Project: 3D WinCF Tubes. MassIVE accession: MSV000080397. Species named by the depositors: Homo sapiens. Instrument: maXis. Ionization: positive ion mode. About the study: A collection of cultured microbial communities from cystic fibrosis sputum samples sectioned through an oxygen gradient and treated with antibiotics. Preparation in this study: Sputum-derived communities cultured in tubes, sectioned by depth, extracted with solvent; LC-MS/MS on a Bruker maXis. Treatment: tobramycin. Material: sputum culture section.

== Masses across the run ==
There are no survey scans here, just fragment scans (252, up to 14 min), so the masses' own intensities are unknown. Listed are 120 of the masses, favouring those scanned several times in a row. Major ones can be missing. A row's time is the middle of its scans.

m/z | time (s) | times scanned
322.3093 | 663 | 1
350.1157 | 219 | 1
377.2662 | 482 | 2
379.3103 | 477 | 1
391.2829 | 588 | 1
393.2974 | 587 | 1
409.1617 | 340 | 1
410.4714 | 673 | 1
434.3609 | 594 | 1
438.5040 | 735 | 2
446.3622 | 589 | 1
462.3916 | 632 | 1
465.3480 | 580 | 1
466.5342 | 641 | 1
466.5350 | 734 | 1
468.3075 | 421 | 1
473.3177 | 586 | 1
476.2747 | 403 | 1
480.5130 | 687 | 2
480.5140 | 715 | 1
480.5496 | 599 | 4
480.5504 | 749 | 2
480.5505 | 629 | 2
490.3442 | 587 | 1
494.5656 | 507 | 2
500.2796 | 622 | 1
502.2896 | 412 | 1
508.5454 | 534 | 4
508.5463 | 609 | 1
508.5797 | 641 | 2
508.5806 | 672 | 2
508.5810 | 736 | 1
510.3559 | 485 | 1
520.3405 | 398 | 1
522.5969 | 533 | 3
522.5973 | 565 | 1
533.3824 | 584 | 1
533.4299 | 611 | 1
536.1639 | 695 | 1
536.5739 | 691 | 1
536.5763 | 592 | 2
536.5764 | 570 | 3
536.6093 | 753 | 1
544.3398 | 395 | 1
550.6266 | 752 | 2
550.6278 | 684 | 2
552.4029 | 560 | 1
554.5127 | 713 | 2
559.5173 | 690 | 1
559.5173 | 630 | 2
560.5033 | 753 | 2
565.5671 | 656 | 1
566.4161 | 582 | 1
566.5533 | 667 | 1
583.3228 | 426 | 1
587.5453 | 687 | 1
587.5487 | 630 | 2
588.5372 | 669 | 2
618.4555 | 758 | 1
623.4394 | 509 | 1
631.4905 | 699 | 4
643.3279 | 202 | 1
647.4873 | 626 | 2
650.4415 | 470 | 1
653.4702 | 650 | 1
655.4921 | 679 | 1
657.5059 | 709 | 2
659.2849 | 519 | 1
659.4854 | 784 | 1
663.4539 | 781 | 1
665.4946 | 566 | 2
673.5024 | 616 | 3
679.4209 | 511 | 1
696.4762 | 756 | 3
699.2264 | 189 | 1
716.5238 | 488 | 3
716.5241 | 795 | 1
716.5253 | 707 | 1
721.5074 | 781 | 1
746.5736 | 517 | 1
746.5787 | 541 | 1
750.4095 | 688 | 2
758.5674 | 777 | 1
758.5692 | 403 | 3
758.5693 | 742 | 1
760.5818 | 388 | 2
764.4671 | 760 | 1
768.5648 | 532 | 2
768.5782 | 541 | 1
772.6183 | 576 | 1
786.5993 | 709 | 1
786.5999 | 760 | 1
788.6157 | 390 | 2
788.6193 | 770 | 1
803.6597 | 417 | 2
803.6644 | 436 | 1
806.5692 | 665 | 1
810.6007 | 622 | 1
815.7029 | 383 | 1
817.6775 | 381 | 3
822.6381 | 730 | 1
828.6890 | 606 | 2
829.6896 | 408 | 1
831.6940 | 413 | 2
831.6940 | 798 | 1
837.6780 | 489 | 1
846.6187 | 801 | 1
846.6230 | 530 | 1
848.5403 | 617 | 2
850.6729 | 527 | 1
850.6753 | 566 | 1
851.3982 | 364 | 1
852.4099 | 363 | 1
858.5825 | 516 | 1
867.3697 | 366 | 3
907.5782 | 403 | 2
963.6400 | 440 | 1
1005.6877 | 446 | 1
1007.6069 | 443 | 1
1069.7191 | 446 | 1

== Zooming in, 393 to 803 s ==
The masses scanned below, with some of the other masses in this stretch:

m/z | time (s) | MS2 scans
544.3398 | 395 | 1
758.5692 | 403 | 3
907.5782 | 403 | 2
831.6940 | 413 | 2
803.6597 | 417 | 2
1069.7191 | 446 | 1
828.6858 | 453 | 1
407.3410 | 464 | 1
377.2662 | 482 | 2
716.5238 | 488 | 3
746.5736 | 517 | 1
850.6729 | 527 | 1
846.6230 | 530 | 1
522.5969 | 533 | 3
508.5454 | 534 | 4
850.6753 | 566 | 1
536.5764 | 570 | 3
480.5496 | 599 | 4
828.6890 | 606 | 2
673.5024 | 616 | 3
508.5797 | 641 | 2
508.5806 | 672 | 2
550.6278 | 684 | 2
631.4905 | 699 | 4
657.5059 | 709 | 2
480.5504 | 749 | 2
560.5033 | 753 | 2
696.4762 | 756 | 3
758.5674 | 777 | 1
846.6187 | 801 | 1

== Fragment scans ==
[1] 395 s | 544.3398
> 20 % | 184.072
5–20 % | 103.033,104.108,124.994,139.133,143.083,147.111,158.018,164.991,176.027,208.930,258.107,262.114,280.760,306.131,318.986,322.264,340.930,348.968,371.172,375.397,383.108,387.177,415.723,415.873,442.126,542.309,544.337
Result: lysophosphatidylcholine; LPC 20:4; C28H50NO7P; [M+H]+.
Peaks: m/z 104.108 C5H14NO+; m/z 375.397 C27H51+; m/z 544.337 C28H51NO7P+ (precursor)

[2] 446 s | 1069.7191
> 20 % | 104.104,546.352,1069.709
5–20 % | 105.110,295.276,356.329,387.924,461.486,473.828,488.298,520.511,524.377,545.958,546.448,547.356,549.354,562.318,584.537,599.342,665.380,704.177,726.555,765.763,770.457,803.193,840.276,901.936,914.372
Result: Ion formula C52H108N2NaO14P2+; adduct and structure open. Another ion of the same compound would help confirm this. Some main peaks are unassigned, so the spectrum may be mixed.

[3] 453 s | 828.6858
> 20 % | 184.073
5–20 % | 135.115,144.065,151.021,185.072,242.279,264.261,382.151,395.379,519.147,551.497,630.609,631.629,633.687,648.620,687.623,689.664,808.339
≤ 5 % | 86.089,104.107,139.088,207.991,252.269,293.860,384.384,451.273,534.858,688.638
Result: Lipid: PC O-40:2 (C48H94NO7P, [M+H]+).
Peaks: m/z 104.107 C5H14NO+; m/z 144.065 C6H10NO3+; m/z 252.269 C17H34N+; m/z 384.384 C24H50NO2+; m/z 633.687 C44H89O+

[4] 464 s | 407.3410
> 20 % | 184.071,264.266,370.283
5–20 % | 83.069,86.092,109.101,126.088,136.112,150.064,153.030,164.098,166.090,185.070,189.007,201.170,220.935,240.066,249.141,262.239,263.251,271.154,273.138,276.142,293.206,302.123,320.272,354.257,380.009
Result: Low-mass fragments fit 136.112 C9H14N+, 109.101 C8H13+. Formula: undetermined. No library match.

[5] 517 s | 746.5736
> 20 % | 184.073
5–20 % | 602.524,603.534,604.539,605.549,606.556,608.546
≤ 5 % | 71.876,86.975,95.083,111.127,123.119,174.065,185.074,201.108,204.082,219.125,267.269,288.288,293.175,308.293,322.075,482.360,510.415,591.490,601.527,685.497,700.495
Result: Best ion formula, uncertain: C41H81NO8P+. Class: Glycerophospholipids.
Peaks: m/z 204.082 C15H10N+; m/z 293.175 C17H25O4+; m/z 482.360 C24H53NO6P+; m/z 602.524 C35H73NO4P+; m/z 603.534 C39H71O4+; m/z 604.539 C35H75NO4P+; m/z 605.549 C39H73O4+; m/z 606.556 C35H77NO4P+

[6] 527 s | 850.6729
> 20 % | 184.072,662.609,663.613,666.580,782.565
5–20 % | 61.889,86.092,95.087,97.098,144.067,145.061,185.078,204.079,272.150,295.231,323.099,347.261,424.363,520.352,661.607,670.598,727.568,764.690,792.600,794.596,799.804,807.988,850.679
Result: Level 3: PC O-42:5 | C50H92NO7P | [M+H]+. Sum composition; the individual chains are not resolved.
Peaks: m/z 520.352 C30H51NO4P+; m/z 662.609 C42H80NO4+

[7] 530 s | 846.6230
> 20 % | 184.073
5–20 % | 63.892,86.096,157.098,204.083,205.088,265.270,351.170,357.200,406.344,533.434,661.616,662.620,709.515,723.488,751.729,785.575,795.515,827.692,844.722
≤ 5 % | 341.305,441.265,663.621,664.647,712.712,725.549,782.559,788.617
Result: Likely formula C46H88NO10P ([M+H]+, ion C46H89NO10P+). Class: Glycerophospholipids.
Peaks: m/z 86.096 C5H12N+; m/z 341.305 C21H41O3+; m/z 351.170 C19H28O4P+; m/z 357.200 C15H34O7P+; m/z 661.616 C43H81O4+; m/z 662.620 C39H85NO4P+

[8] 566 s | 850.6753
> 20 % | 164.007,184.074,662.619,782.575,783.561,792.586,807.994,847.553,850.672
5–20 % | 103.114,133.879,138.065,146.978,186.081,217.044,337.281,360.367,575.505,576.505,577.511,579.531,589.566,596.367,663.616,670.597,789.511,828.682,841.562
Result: Best ion formula, uncertain: C50H93NO7P+. This scan alone may not settle the call.

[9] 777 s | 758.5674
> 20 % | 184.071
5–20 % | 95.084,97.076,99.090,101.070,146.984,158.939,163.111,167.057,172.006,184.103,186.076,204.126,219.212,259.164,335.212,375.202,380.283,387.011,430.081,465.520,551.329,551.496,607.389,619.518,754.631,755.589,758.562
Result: Likely formula C42H80NO8P ([M+H]+, ion C42H81NO8P+). Class: Glycerophospholipids.
Peaks: m/z 95.084 C7H11+; m/z 146.984 C4H4O4P+; m/z 163.111 C11H15O+; m/z 758.562 C42H81NO8P+ (precursor)

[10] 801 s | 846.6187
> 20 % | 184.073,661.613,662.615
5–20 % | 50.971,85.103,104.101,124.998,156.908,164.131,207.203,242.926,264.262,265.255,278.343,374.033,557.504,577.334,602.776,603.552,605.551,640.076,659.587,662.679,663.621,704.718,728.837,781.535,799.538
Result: [M+H]+ of PS 40:1, C46H88NO10P (rule-based lipid annotation).
Peaks: m/z 557.504 C34H70O3P+; m/z 605.551 C39H73O4+; m/z 661.613 C43H81O4+; m/z 662.615 C39H85NO4P+; m/z 662.679 C44H88NO2+

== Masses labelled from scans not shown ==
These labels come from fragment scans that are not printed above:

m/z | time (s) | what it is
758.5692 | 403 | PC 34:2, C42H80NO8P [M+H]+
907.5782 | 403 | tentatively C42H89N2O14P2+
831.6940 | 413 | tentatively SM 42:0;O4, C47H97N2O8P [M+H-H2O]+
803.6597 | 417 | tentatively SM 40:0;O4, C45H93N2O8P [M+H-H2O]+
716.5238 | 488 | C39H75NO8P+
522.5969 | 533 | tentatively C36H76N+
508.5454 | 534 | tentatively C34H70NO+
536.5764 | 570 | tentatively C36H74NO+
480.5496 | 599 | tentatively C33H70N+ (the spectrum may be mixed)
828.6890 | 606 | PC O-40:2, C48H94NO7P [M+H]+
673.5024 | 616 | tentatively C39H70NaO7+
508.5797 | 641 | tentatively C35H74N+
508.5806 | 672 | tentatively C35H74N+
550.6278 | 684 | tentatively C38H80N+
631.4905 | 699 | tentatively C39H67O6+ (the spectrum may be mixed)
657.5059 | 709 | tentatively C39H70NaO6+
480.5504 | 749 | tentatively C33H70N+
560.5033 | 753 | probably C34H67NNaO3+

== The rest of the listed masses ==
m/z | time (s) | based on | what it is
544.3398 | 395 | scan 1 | LPC 20:4, C28H50NO7P [M+H]+
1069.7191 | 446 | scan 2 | probably C52H108N2NaO14P2+ (the spectrum may be mixed)
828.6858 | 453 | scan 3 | PC O-40:2, C48H94NO7P [M+H]+
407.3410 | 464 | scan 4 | no label
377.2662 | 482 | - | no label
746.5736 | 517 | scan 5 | tentatively C41H81NO8P+
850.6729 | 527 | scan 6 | PC O-42:5, C50H92NO7P [M+H]+
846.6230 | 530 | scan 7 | probably C46H88NO10P [M+H]+
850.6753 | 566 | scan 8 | tentatively C50H93NO7P+
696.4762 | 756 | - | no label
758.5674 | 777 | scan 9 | probably C42H80NO8P [M+H]+
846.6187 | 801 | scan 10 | PS 40:1, C46H88NO10P [M+H]+